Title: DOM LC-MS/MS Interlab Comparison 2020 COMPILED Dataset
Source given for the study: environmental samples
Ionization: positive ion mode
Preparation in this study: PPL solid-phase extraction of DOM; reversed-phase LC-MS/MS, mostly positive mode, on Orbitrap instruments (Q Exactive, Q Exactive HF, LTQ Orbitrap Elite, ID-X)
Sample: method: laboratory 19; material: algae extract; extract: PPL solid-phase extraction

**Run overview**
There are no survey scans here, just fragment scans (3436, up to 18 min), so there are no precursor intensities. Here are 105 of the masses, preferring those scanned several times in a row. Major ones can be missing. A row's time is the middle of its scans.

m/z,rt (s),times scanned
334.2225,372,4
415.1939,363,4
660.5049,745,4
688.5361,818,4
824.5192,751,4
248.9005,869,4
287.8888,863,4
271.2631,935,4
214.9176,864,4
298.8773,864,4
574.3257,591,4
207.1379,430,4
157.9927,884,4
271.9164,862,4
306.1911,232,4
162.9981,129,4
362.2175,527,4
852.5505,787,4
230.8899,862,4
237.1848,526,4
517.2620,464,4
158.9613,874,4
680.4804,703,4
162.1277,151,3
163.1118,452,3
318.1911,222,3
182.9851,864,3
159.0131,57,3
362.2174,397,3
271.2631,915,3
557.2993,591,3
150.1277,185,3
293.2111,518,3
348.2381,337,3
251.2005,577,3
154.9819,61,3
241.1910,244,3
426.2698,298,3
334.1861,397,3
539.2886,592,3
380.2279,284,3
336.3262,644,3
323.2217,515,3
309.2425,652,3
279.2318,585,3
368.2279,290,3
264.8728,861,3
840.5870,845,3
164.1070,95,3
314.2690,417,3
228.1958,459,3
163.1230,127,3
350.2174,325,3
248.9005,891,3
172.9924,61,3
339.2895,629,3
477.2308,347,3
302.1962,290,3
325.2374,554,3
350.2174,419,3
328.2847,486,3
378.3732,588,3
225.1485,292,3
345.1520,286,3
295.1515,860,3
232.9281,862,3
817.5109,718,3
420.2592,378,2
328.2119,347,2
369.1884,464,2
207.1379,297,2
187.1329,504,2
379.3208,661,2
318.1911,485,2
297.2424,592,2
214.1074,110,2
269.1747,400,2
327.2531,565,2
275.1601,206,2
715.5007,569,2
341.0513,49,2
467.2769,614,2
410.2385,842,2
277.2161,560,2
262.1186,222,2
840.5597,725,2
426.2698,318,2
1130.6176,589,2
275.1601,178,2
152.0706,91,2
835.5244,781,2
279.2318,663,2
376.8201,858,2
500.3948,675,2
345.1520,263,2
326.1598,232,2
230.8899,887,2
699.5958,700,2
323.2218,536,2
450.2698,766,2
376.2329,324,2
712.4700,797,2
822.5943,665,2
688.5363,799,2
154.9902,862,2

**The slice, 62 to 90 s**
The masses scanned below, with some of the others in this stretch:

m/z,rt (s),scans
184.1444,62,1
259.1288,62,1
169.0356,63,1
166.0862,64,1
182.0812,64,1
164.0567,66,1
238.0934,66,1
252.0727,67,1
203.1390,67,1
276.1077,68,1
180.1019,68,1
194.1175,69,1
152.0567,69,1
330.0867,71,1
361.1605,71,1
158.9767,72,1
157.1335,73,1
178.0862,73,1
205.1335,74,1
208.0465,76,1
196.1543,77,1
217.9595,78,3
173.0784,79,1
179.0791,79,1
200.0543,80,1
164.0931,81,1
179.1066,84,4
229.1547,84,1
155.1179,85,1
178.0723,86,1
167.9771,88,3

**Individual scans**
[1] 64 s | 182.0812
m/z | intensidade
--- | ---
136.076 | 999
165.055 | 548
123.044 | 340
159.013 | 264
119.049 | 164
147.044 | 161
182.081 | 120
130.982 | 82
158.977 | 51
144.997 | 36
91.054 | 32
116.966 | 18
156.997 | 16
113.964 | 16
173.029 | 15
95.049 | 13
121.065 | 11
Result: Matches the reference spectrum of Tyrosine. Formula C9H11NO3, ion [M+H]+, structure NC(Cc1ccc(O)cc1)C(=O)O. (Carboxylic acids and derivatives).
Peak assignments:
  91.054 = C7H7+ (loss of C2H5NO3)
  95.049 = C6H7O+ (loss of C3H5NO2)
  119.049 = C8H7O+ (loss of CH5NO2)
  121.065 = C8H9O+ (loss of CH3NO2)
  123.044 = C7H7O2+ (loss of C2H5NO)
  136.076 = C8H10NO+ (loss of CH2O2)
  147.044 = C9H7O2+ (loss of H2O + NH3)
  165.055 = C9H9O3+ (loss of NH3)
  182.081 = C9H12NO3+ precursor

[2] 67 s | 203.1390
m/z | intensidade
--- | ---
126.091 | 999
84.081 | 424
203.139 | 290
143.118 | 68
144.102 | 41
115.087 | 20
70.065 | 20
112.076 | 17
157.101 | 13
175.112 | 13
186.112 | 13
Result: The ion is C9H19N2O3+. Estimated probability 1.00.
Peak assignments:
  84.081 = C5H10N+
  126.091 = C7H12NO+ (loss of C2H7NO2)
  143.118 = C7H15N2O+ (loss of C2H4O2)
  144.102 = C7H14NO2+ (loss of C2H5NO)
  203.139 = C9H19N2O3+ precursor

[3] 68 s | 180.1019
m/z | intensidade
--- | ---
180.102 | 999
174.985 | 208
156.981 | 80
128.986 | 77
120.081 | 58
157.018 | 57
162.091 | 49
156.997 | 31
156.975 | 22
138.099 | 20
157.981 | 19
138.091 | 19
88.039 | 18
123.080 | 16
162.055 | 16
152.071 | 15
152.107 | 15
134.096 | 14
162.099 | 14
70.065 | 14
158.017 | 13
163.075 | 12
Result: C10H14NO2+; most likely C10H13NO2 as [M+H]+. No structure assigned.

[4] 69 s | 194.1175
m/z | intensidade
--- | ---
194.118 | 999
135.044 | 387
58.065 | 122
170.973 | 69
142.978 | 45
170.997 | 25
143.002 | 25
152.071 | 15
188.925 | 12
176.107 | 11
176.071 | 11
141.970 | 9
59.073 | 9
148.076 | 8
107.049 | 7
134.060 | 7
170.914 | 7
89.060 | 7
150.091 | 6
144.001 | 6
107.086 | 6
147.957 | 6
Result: C11H16NO2+; most likely C11H16NO2 as [M]+. No structure assigned. Estimated probability 0.84.
Chance of each structure for C11H16NO2 [M]+:
  (4-carboxyphenyl)methyl-trimethylazanium, C[N+](C)(C)Cc1ccc(C(=O)O)cc1, p=0.51
  (3-carboxyphenyl)methyl-trimethylazanium, C[N+](C)(C)Cc1cccc(C(=O)O)c1, p=0.06
  other, p=0.43
Peak assignments:
  58.065 = C3H8N+
  135.044 = C8H7O2+ (loss of C3H9N)
  194.118 = C11H16NO2+ precursor

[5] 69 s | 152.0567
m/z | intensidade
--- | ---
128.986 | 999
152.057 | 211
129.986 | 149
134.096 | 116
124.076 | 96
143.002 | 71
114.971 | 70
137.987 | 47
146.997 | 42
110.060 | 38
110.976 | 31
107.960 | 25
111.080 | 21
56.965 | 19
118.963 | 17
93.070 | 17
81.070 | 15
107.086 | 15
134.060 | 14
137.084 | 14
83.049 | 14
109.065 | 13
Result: The ion is C5H6N5O+. A better scan would help confirm this.

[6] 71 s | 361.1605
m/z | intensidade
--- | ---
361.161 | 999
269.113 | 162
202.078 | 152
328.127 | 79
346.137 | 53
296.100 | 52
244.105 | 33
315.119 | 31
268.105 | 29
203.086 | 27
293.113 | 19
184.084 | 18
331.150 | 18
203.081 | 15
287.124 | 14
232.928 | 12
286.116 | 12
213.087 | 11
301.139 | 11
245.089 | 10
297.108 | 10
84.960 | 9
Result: Ion formula probably C15H25N2O8+. Estimated probability 0.53.
Peak assignments:
  184.084 = C8H12N2O3+•
  213.087 = C9H13N2O4+
  244.105 = C10H16N2O5+•
  268.105 = C12H16N2O5+•
  269.113 = C12H17N2O5+ (loss of C3H8O3)
  287.124 = C12H19N2O6+ (loss of C3H6O2)
  293.113 = C14H17N2O5+
  296.100 = C13H16N2O6+•
  297.108 = C13H17N2O6+
  301.139 = C13H21N2O6+ (loss of C2H4O2)
  315.119 = C13H19N2O7+ (loss of C2H6O)
  328.127 = C14H20N2O7+•
  331.150 = C14H23N2O7+ (loss of CH2O)
  346.137 = C14H22N2O8+•
  361.161 = C15H25N2O8+ precursor

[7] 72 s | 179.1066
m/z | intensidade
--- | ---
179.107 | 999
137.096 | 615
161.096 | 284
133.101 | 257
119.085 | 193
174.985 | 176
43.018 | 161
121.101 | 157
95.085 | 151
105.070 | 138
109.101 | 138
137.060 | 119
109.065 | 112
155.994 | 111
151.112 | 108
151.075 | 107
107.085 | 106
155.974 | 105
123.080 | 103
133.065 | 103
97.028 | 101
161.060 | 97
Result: The ion is C11H15O2+. Estimated probability 1.00. Likely class: Organooxygen compounds.
Peak assignments:
  43.018 = C2H3O+
  95.085 = C7H11+ (loss of C4H4O2)
  97.028 = C5H5O2+ (loss of C6H10)
  105.070 = C8H9+ (loss of C3H6O2)
  107.085 = C8H11+ (loss of C3H4O2)
  109.065 = C7H9O+ (loss of C4H6O)
  109.101 = C8H13+ (loss of C3H2O2)
  119.085 = C9H11+ (loss of C2H4O2)
  133.065 = C9H9O+ (loss of C2H6O)
  133.101 = C10H13+ (loss of CH2O2)
  137.060 = C8H9O2+ (loss of C3H6)
  151.075 = C9H11O2+ (loss of C2H4)
  151.112 = C10H15O+ (loss of CO)
  161.096 = C11H13O+ (loss of H2O)
  179.107 = C11H15O2+ precursor

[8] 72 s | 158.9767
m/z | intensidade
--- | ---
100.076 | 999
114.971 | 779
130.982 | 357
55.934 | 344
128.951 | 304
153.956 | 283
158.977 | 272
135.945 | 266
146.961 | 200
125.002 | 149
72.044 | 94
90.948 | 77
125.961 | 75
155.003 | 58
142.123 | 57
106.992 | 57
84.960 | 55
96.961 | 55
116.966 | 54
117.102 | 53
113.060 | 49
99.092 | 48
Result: Reads as inorganic or metal-containing ion. Estimated probability 0.80.

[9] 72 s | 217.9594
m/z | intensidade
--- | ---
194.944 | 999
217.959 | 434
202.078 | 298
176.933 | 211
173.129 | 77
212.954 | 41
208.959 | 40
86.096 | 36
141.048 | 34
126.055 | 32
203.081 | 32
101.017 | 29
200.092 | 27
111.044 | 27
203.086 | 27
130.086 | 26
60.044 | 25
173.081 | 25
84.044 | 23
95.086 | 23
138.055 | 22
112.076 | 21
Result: Reads as salt cluster ion (C4H7NO3NaK2+). Estimated probability 0.97.

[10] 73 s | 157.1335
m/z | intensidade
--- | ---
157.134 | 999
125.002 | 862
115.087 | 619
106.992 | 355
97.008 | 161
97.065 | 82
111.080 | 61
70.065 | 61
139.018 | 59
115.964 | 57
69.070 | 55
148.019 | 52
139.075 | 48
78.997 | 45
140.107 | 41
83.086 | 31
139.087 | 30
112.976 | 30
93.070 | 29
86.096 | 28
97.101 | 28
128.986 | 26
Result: The ion is C8H17N2O+. A better scan would help confirm this.

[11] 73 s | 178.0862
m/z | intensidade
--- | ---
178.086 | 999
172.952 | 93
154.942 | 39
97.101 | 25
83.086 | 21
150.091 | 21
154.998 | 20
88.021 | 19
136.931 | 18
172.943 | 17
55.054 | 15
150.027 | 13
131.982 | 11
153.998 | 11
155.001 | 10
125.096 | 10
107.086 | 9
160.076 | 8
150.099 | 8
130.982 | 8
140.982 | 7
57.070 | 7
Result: Ion formula probably C10H12NO2+.

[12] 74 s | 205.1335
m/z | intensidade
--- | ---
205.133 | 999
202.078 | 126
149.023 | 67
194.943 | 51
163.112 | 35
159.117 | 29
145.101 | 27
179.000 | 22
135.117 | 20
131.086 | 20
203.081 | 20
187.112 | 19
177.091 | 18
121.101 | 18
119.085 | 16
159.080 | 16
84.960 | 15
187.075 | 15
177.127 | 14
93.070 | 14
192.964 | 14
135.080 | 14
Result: Ion formula probably C12H17N2O+. Another ion of the same compound would help confirm this.

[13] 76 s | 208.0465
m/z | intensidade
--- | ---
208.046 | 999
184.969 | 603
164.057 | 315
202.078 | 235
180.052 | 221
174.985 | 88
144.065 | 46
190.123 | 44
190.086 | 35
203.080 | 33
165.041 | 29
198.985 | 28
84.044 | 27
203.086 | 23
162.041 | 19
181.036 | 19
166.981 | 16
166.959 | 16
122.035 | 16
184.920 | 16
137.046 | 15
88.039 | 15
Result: The ion is C7H6N5O3+.

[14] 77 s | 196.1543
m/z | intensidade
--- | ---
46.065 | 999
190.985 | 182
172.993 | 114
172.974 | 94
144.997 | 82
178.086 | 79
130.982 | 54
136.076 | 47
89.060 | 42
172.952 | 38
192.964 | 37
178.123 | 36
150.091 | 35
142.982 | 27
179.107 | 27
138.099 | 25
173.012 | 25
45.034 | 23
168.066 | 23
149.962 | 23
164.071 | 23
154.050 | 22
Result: Ion formula probably C8H22NO4+. This spectrum alone may not be enough to confirm it. Estimated probability 0.68.
Peak assignments:
  89.060 = C4H9O2+

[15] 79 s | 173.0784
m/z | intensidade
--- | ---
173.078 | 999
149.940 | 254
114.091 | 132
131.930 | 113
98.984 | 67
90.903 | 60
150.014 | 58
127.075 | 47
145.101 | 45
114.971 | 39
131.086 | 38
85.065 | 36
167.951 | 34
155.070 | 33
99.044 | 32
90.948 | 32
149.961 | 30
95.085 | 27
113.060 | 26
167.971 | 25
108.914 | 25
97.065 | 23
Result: Ion formula probably C6H14NaO4+. This spectrum alone may not be enough to confirm it.

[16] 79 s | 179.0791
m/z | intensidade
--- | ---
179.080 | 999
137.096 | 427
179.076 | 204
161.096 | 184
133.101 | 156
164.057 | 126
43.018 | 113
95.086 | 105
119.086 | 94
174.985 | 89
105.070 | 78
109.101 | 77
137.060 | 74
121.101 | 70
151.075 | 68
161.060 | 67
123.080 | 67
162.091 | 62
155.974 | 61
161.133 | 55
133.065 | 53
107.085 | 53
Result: The ion is C7H12N2NaO2+. Another ion of the same compound would help confirm this.

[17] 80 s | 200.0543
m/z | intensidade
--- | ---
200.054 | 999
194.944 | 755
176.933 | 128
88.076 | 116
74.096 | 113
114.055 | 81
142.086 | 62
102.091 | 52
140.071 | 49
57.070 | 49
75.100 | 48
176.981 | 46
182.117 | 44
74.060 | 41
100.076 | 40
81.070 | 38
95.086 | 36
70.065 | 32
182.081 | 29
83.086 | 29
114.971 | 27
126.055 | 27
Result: Ion formula probably C7H7N5NaO+. Another ion of the same compound would help confirm this.

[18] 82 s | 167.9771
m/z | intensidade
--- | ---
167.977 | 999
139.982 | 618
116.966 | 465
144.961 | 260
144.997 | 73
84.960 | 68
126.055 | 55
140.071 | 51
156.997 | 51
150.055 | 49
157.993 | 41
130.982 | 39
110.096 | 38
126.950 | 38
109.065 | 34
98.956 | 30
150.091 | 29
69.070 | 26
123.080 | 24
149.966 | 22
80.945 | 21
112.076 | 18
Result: Reads as inorganic or metal-containing ion. A better scan would help confirm this. Estimated probability 0.78.

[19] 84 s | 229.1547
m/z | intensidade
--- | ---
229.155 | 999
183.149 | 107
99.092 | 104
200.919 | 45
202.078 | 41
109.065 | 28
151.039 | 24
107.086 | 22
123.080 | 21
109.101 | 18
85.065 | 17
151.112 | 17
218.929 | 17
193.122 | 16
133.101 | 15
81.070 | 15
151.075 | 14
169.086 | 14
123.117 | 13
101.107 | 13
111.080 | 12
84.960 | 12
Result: Ion formula probably C11H21N2O3+. Estimated probability 0.65.
Peak assignments:
  81.070 = C6H9+
  85.065 = C5H9O+
  99.092 = C5H11N2+
  101.107 = C5H13N2+
  107.086 = C8H11+
  109.065 = C7H9O+
  109.101 = C8H13+
  111.080 = C7H11O+
  133.101 = C10H13+
  151.075 = C9H11O2+
  151.112 = C10H15O+ (loss of CH6N2O2)
  169.086 = C9H13O3+ (loss of C2H8N2)
  183.149 = C10H19N2O+ (loss of CH2O2)
  229.155 = C11H21N2O3+ precursor

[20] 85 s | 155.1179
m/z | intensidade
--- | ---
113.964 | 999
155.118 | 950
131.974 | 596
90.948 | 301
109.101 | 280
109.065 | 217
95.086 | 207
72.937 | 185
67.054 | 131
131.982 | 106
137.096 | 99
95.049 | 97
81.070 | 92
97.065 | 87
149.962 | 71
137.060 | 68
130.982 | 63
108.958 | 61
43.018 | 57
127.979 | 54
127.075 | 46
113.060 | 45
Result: Ion formula probably C8H15N2O+. Another ion of the same compound would help confirm this. Some main peaks are unassigned, so the spectrum may be mixed.

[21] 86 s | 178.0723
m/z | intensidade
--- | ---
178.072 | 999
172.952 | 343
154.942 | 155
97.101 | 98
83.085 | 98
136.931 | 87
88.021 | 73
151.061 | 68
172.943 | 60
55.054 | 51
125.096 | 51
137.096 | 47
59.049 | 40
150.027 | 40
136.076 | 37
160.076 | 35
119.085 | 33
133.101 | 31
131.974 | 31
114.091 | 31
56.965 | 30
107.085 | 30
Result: Ion formula probably C7H8N5O+. A better scan would help confirm this.

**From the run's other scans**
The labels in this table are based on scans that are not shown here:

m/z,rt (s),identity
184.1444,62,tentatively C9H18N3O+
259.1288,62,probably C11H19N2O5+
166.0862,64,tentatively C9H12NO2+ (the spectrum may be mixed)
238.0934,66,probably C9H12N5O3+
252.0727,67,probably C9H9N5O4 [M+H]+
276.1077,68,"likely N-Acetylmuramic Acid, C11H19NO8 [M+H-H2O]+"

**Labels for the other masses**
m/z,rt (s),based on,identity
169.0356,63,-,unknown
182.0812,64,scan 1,"putatively Tyrosine, C9H11NO3 [M+H]+"
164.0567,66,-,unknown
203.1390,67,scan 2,C9H19N2O3+
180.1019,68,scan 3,probably C10H13NO2 [M+H]+
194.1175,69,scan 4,probably C11H16NO2 [M]+
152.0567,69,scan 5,probably C5H6N5O+
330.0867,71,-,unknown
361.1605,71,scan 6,tentatively C15H25N2O8+
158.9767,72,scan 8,probably an inorganic or metal-containing ion
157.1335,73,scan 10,probably C8H17N2O+
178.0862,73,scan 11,tentatively C10H12NO2+
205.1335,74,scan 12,tentatively C12H17N2O+
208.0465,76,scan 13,probably C7H6N5O3+
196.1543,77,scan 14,"tentatively C8H22NO4+, in a PEG-type series, so probably a contaminant"
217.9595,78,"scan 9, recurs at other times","probably a salt cluster ion (perhaps background, or a peak's tail)"
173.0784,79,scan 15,tentatively C6H14NaO4+
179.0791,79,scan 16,probably C7H12N2NaO2+
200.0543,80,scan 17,tentatively C7H7N5NaO+
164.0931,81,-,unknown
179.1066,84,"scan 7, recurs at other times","C11H15O2+ (perhaps background, or a peak's tail)"
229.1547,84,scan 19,tentatively C11H21N2O3+
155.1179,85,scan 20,tentatively C8H15N2O+ (the spectrum may be mixed)
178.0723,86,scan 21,tentatively C7H8N5O+
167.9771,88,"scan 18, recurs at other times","probably an inorganic or metal-containing ion (perhaps background, or a peak's tail)"